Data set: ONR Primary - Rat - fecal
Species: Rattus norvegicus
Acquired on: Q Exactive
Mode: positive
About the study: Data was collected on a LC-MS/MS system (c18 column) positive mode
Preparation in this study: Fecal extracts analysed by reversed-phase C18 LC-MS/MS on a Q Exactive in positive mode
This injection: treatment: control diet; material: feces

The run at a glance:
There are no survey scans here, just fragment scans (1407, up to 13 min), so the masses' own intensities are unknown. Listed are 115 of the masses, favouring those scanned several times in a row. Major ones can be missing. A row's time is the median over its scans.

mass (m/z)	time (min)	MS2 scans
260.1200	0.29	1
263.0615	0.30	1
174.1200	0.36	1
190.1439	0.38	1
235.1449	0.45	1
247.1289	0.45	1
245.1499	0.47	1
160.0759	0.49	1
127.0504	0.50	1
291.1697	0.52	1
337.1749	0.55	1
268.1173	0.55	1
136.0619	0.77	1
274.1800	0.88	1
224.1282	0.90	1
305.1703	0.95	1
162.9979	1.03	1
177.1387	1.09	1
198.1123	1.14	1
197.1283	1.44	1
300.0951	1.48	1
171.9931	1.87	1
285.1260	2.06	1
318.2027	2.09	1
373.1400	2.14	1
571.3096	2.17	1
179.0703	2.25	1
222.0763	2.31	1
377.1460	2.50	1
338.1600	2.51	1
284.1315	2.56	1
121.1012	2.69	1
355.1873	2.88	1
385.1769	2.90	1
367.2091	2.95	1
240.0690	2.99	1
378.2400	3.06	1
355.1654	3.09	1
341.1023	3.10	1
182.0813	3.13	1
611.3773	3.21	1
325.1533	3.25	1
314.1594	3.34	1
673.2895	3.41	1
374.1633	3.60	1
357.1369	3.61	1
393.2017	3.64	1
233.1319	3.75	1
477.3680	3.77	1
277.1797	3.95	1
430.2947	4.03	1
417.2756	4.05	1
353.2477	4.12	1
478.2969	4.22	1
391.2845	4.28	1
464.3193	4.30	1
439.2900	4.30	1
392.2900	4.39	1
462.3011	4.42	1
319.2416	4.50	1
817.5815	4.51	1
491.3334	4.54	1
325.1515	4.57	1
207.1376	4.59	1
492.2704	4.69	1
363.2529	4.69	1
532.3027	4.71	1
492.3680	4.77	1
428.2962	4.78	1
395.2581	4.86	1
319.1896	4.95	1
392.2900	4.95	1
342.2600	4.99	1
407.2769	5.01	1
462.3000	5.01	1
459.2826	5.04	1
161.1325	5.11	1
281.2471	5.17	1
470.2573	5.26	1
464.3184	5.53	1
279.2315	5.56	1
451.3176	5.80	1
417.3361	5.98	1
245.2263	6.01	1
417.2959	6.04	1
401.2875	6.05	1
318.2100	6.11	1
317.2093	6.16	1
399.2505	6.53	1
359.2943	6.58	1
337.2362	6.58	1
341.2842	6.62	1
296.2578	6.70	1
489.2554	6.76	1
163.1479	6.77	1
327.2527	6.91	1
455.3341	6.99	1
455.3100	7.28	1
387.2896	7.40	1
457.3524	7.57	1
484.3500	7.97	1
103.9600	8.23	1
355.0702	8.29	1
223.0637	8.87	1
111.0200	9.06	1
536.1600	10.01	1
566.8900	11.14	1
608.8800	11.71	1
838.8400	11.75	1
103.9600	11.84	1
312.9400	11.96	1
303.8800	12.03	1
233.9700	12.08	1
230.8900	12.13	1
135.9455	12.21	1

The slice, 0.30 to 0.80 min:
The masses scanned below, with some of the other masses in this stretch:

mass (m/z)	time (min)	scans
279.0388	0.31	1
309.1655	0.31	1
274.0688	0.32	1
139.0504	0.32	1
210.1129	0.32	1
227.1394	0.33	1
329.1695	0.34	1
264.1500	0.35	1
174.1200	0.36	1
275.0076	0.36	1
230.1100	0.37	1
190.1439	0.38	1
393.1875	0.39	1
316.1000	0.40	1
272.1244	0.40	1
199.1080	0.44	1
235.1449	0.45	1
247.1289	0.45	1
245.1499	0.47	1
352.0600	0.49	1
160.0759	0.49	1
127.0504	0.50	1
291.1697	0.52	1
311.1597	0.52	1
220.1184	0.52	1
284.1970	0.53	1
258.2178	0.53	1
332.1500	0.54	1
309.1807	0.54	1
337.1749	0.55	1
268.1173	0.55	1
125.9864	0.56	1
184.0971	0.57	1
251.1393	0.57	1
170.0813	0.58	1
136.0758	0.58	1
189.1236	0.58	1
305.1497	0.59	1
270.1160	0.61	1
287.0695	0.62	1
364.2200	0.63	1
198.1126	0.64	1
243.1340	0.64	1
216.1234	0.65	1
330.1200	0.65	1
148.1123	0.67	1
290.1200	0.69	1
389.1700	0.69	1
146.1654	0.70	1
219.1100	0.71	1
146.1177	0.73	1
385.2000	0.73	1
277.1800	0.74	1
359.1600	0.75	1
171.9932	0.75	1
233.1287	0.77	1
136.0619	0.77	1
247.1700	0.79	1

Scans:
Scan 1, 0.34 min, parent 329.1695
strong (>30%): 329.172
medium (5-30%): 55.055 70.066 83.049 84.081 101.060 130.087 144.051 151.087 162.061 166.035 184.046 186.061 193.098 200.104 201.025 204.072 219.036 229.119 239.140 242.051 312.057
Best ion formula, uncertain: C14H22N6NaO2+. Another ion of the same compound would help confirm this. Estimated probability 0.68.
Annotated peaks:
  55.055 C4H7+
  70.066 C4H8N+
  83.049 C5H7O+
  84.081 C5H10N+
  101.060 C5H9O2+
  130.087 C6H12NO2+
  151.087 C8H11N2O+
  166.035 C5H4N5O2+
  193.098 C10H13N2O2+
  200.104 C9H13N4Na+•
  201.025 C6H4N5NaO2+•
  204.072 C6H9N6NaO+•
  239.140 C13H18N3Na+•
  329.172 C14H22N6NaO2+ precursor

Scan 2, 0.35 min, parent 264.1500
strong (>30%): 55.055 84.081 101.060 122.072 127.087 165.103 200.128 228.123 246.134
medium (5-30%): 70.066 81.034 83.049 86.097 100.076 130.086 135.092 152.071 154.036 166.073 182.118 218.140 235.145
Small ions: 86.097 C5H12N+, 84.081 C5H10N+, 70.066 C4H8N+, 55.055 C4H7+. Possible markers: 86.097 (leucine or isoleucine immonium), 84.081 (lysine or pipecolate immonium), 70.066 (proline immonium). No formula scored well. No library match.

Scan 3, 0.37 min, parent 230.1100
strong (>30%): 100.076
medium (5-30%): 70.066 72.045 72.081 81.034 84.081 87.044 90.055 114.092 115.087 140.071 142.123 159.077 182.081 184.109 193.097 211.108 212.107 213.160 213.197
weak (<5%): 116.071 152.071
Small ions: 115.087 C5H11N2O+, 90.055 C3H8NO2+, 87.044 C4H7O2+, 72.081 C4H10N+, 72.045 C3H6NO+, 70.066 C4H8N+. Possible markers: 70.066 (proline immonium). No formula scored well. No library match.

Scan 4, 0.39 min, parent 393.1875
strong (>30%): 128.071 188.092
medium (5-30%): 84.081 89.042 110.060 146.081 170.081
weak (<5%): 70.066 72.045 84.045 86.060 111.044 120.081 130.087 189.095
C16H29N2O9+; most likely C16H28N2O9 as [M+H]+. No structure assigned. Estimated probability 0.80. Class: Organooxygen compounds.
Structure candidates for C16H28N2O9 [M+H]+, most likely first:
  CC(=O)NC1C(O)C(C)OC(OC2C(O)C(C)OC(O)C2NC(C)=O)C1O (in silico): 0.11
  alpha-FucpNAc-(1->3)-FucpNAc, CC(=O)NC1C(OC2C(O)C(C)OC(O)C2NC(C)=O)OC(C)C(O)C1O: 0.03
  not listed: 0.86
Annotated peaks:
  84.081 C5H10N+
  86.060 C4H8NO+
  110.060 C6H8NO+
  111.044 C6H7O2+
  128.071 C6H10NO2+
  130.087 C6H12NO2+
  146.081 C6H12NO3+
  170.081 C8H12NO3+
  188.092 C8H14NO4+

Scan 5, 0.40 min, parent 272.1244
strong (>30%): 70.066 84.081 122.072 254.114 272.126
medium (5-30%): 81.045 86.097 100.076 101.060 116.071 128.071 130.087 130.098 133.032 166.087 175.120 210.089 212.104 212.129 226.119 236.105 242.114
C11H18N3O5+; most likely C11H17N3O5 as [M+H]+. No structure assigned. Estimated probability 0.78.
Annotated peaks:
  70.066 C4H8N+
  81.045 C4H5N2+
  84.081 C5H10N+
  86.097 C5H12N+
  100.076 C5H10NO+
  101.060 C5H9O2+
  116.071 C5H10NO2+
  122.072 C6H8N3+
  128.071 C6H10NO2+
  130.087 C6H12NO2+
  130.098 C5H12N3O+
  166.087 C9H12NO2+
  212.104 C9H14N3O3+ loss of C2H4O2
  226.119 C10H16N3O3+ loss of CH2O2
  242.114 C10H16N3O4+ loss of CH2O
  254.114 C11H16N3O4+ loss of H2O
  272.126 C11H18N3O5+ precursor

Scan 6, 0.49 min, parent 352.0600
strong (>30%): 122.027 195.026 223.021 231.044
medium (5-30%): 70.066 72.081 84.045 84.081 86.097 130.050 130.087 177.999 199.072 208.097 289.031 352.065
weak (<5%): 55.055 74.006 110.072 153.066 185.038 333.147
Ranked ion formulas (unconfirmed): C14H14N3O6S+, score 0.74. The first would be C14H13N3O6S as [M+H]+. Assuming C14H14N3O6S+: assigned ions: 231.044 C8H11N2O4S+, 208.097 C11H14NO3+, 199.072 C8H11N2O4+, 195.026 C13H7S+, 185.038 C7H9N2O2S+, 130.050 C5H8NO3+, 122.027 C3H8NO2S+, 84.045 C4H6NO+, 74.006 C2H4NS+, 70.066 C4H8N+. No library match.

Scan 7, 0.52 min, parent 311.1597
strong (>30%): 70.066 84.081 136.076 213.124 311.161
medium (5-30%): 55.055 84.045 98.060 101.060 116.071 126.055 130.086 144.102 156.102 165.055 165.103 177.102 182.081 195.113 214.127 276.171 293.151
C15H23N2O5+; most likely C15H22N2O5 as [M+H]+. No structure assigned. Estimated probability 0.75.
Structure candidates for C15H22N2O5 [M+H]+, most likely first:
  NCCCCC(NC(Cc1ccc(O)cc1)C(=O)O)C(=O)O: 0.11
  not listed: 0.89
Annotated peaks:
  55.055 C4H7+
  70.066 C4H8N+
  84.045 C4H6NO+
  84.081 C5H10N+
  98.060 C5H8NO+
  101.060 C5H9O2+
  116.071 C5H10NO2+
  126.055 C6H8NO2+
  130.086 C6H12NO2+
  136.076 C8H10NO+
  144.102 C7H14NO2+
  156.102 C8H14NO2+
  165.055 C9H9O3+
  165.103 C9H13N2O+
  177.102 C10H13N2O+
  182.081 C9H12NO3+
  195.113 C10H15N2O2+
  213.124 C10H17N2O3+ loss of C5H6O2
  293.151 C15H21N2O4+ loss of H2O
  311.161 C15H23N2O5+ precursor

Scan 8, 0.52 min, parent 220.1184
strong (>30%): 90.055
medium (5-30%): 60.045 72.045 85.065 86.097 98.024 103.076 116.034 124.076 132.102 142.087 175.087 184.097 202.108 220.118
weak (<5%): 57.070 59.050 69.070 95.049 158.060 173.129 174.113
Level 2: pantothenic acid | C9H17NO5 | [M+H]+ | C(CC(=O)O)NC(=O)C(O)C(C)(C)CO.
Annotated peaks:
  57.070 C4H9+
  59.050 C3H7O+
  69.070 C5H9+
  72.045 C3H6NO+
  85.065 C5H9O+
  86.097 C5H12N+
  90.055 C3H8NO2+
  95.049 C6H7O+
  98.024 C4H4NO2+
  103.076 C5H11O2+ from *C(O)C(C)(C)CO
  116.034 C4H6NO3+ from *C(=O)NCCC(=O)O
  124.076 C7H10NO+
  142.087 C7H12NO2+ loss of C2H6O3
  174.113 C8H16NO3+ loss of CH2O2
  184.097 C9H14NO3+ loss of 2 H2O
  202.108 C9H16NO4+ loss of H2O
  220.118 C9H18NO5+ precursor

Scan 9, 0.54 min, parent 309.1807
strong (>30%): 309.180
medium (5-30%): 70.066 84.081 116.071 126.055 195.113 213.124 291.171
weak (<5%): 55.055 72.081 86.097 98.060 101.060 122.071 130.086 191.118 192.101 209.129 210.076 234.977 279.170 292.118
The ion is C16H25N2O4+. Estimated probability 0.92.
Annotated peaks:
  55.055 C4H7+
  70.066 C4H8N+
  72.081 C4H10N+
  84.081 C5H10N+
  86.097 C5H12N+
  98.060 C5H8NO+
  101.060 C5H9O2+
  116.071 C5H10NO2+
  126.055 C6H8NO2+
  130.086 C6H12NO2+
  191.118 C11H15N2O+
  192.101 C11H14NO2+
  195.113 C10H15N2O2+
  209.129 C11H17N2O2+
  210.076 C10H12NO4+ loss of C6H13N
  213.124 C10H17N2O3+ loss of C6H8O
  279.170 C15H23N2O3+ loss of CH2O
  291.171 C16H23N2O3+ loss of H2O
  309.180 C16H25N2O4+ precursor

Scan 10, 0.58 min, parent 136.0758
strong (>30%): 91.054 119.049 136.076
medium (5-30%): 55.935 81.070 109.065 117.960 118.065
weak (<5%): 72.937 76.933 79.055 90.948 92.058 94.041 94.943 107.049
The ion is C8H10NO+. Estimated probability 1.00.
Annotated peaks:
  81.070 C6H9+ loss of C2HNO
  91.054 C7H7+ loss of CH3NO
  109.065 C7H9O+ loss of HCN
  118.065 C8H8N+ loss of H2O
  119.049 C8H7O+ loss of NH3
  136.076 C8H10NO+ precursor

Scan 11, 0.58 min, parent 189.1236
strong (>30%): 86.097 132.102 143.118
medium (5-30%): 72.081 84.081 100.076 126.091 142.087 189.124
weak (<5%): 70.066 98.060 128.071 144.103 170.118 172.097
C8H17N2O3+; most likely C8H16N2O3 as [M+H]+. No structure assigned. Estimated probability 0.94. Class: Carboxylic acids and derivatives.
Structure candidates for C8H16N2O3 [M+H]+, most likely first:
  Gly-Ile, CCC(C)C(NC(=O)CN)C(=O)O: 0.15
  Gly-Leu, CC(C)CC(NC(=O)CN)C(=O)O: 0.12
  not listed: 0.73
Annotated peaks:
  72.081 C4H10N+
  84.081 C5H10N+
  86.097 C5H12N+
  100.076 C5H10NO+ loss of C3H7NO2
  126.091 C7H12NO+ loss of CH5NO2
  132.102 C6H14NO2+ loss of C2H3NO
  142.087 C7H12NO2+ loss of CH5NO
  143.118 C7H15N2O+ loss of CH2O2
  189.124 C8H17N2O3+ precursor

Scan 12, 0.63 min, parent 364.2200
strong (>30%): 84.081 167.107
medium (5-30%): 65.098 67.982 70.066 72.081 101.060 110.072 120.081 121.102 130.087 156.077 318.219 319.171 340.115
Best ion formula, uncertain: C19H30N3O4+. Estimated probability 0.82.
Annotated peaks:
  70.066 C4H8N+
  72.081 C4H10N+
  84.081 C5H10N+
  101.060 C5H9O2+
  110.072 C5H8N3+
  120.081 C8H10N+
  121.102 C9H13+
  130.087 C6H12NO2+
  156.077 C6H10N3O2+
  167.107 C10H15O2+
  318.219 C18H28N3O2+ loss of CH2O2

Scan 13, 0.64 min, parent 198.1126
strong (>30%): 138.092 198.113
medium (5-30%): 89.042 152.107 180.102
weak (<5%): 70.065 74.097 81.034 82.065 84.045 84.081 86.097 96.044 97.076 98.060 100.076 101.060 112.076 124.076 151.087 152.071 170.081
The ion is C10H16NO3+. Estimated probability 0.99.
Annotated peaks:
  70.065 C4H8N+
  81.034 C5H5O+
  84.045 C4H6NO+
  84.081 C5H10N+
  86.097 C5H12N+
  98.060 C5H8NO+
  100.076 C5H10NO+ loss of C5H6O2
  101.060 C5H9O2+ loss of C5H7NO
  112.076 C6H10NO+ loss of C4H6O2
  138.092 C8H12NO+ loss of C2H4O2
  152.071 C8H10NO2+ loss of C2H6O
  152.107 C9H14NO+ loss of CH2O2
  180.102 C10H14NO2+ loss of H2O
  198.113 C10H16NO3+ precursor

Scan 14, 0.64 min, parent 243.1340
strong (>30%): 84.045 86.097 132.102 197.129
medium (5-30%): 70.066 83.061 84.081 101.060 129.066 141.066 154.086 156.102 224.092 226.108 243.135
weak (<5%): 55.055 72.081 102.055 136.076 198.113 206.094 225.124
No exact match. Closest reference: Pyroglutamylvaline, CC(C)C(NC(=O)C1CCC(=O)N1)C(=O)O ([M+H]+ 229.1183), shifted by +14.0157 (+CH2). Ion C11H19N2O4+, neutral C11H18N2O4. The link is tentative.
Annotated peaks:
  55.055 C4H7+
  70.066 C4H8N+
  72.081 C4H10N+
  84.045 C4H6NO+
  84.081 C5H10N+
  86.097 C5H12N+
  129.066 C5H9N2O2+
  132.102 C6H14NO2+
  197.129 C10H17N2O2+ loss of CH2O2
  225.124 C11H17N2O3+ loss of H2O
  243.135 C11H19N2O4+ precursor

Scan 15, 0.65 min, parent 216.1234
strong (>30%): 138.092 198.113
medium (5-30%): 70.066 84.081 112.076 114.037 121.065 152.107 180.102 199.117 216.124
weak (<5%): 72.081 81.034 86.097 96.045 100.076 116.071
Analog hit: swainsonine | OC1CN2CCCC(O)C2C1O | [M+H]+ | delta +42.0106 | +C2H2O. So [M+H]+ of C10H17NO4. The scaffold is a hypothesis.
Annotated peaks:
  70.066 C4H8N+
  84.081 C5H10N+
  100.076 C5H10NO+
  112.076 C6H10NO+
  121.065 C8H9O+
  138.092 C8H12NO+ loss of C2H6O3
  152.107 C9H14NO+ loss of CH2O2 + H2O
  180.102 C10H14NO2+ loss of 2 H2O
  198.113 C10H16NO3+ loss of H2O
  216.124 C10H18NO4+ precursor

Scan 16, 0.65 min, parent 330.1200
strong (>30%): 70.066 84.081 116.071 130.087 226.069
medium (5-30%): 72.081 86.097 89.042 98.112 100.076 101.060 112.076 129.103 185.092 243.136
Ranked ion formulas (unconfirmed): C15H16N5O4+, score 0.58; C14H20NO8+, score 0.13. The first would be C15H15N5O4 as [M+H]+. Assuming C15H16N5O4+: assigned product ions: 116.071 C5H10NO2+, 112.076 C6H10NO+, 101.060 C5H9O2+, 100.076 C5H10NO+, 84.081 C5H10N+, 72.081 C4H10N+, 70.066 C4H8N+. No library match.

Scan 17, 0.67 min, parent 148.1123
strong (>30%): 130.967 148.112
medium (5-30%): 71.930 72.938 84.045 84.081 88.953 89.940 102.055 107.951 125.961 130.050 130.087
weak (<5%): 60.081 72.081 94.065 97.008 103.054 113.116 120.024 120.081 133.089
Best ion formula, uncertain: C10H14N+. This spectrum alone may not be enough to confirm it.

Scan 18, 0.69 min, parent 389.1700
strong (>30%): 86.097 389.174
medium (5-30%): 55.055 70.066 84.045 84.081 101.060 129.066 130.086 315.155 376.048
Ranked ion formulas (unconfirmed): C20H25N2O6+, score 0.56. The first would be C20H24N2O6 as [M+H]+. Assuming C20H25N2O6+: fragment formulas: 130.086 C6H12NO2+, 129.066 C5H9N2O2+, 101.060 C5H9O2+, 86.097 C5H12N+, 84.081 C5H10N+, 84.045 C4H6NO+, 70.066 C4H8N+, 55.055 C4H7+. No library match.

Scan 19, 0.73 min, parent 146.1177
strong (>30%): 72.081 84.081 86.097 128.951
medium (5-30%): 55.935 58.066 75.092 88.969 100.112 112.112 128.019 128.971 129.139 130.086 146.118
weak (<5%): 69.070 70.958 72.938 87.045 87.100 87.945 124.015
The ion is C7H16NO2+. Estimated probability 1.00.
Annotated peaks:
  58.066 C3H8N+ loss of C4H8O2
  72.081 C4H10N+ loss of C3H6O2
  84.081 C5H10N+ loss of C2H6O2
  86.097 C5H12N+ loss of C2H4O2
  100.112 C6H14N+ loss of CH2O2
  130.086 C6H12NO2+ loss of CH4
  146.118 C7H16NO2+ precursor

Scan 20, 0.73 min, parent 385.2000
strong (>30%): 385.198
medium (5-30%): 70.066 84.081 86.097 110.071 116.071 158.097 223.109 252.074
Small ions: 158.097 C11H12N+, 116.071 C5H10NO2+, 110.071 C5H8N3+, 86.097 C5H12N+, 84.081 C5H10N+, 70.066 C4H8N+. Possible markers: 110.071 (histidine immonium), 86.097 (leucine or isoleucine immonium), 84.081 (lysine or pipecolate immonium). No formula scored well. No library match.

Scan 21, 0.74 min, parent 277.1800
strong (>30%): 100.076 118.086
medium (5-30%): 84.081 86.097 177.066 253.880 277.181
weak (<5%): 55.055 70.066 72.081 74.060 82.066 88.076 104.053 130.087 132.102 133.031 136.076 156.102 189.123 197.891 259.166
Small ions: 86.097 C5H12N+, 84.081 C5H10N+. No formula scored well. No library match.

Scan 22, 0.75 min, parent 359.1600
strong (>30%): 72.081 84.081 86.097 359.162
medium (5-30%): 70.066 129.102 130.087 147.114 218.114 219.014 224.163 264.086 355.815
Formula C19H22N2O5 ([M+H]+), rings plus double bonds: 10. No structure assigned.
Annotated peaks:
  70.066 C4H8N+
  72.081 C4H10N+
  84.081 C5H10N+
  86.097 C5H12N+
  129.102 C6H13N2O+
  130.087 C6H12NO2+
  147.114 C6H15N2O2+
  264.086 C13H14NO5+ loss of C6H9N
  359.162 C19H23N2O5+ precursor

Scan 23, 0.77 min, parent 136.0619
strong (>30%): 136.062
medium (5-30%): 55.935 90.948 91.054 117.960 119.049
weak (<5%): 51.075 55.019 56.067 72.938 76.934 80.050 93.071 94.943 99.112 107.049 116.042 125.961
Best ion formula, uncertain: C5H6N5+.

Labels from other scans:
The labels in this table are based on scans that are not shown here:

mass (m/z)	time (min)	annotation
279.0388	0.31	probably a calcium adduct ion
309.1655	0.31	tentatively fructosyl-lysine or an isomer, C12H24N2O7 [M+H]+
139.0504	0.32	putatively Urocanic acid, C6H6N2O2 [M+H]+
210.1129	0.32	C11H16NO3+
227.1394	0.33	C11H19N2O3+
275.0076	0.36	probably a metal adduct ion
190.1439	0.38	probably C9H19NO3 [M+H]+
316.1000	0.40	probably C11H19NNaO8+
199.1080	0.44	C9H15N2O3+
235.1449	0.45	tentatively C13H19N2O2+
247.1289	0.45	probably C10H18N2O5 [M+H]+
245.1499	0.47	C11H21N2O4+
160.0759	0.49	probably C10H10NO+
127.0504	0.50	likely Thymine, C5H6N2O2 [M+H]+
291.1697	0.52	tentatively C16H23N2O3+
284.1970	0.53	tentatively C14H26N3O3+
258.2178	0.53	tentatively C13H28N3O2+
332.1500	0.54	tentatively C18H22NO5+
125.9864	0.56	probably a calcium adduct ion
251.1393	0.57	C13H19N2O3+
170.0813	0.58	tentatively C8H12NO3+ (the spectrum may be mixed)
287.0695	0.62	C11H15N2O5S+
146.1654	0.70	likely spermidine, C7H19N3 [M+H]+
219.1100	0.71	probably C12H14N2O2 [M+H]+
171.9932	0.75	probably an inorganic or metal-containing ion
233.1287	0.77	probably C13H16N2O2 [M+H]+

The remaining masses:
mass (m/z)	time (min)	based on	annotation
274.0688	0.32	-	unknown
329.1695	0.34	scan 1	tentatively C14H22N6NaO2+
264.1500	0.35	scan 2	unknown
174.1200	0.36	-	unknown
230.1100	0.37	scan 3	unknown
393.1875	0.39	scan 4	probably C16H28N2O9 [M+H]+
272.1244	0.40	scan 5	probably C11H17N3O5 [M+H]+
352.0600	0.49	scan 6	unknown
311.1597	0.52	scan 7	probably C15H22N2O5 [M+H]+
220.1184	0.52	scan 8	putatively pantothenic acid, C9H17NO5 [M+H]+
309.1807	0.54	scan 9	C16H25N2O4+
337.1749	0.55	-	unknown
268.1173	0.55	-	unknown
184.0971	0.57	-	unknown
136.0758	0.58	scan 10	C8H10NO+
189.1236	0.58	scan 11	probably C8H16N2O3 [M+H]+
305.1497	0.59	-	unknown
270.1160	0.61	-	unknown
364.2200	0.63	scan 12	tentatively C19H30N3O4+
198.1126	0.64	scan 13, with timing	probably [M+H-H2O]+ of the molecule that gives 216.1234 (C10H17NO4)
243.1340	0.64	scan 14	probably C11H18N2O4 [M+H]+
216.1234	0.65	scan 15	probably C10H17NO4 [M+H]+
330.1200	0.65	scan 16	unknown
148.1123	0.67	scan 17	tentatively C10H14N+
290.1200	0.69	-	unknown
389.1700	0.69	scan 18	unknown
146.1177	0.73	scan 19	C7H16NO2+
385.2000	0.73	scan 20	unknown
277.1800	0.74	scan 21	unknown
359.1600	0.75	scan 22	probably C19H22N2O5 [M+H]+
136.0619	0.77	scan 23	tentatively C5H6N5+
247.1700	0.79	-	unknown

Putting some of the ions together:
- At 0.65 min, 2 masses probably come from one molecule, C10H17NO4: 216.1234 [M+H]+ and 198.1126 [M+H-H2O]+.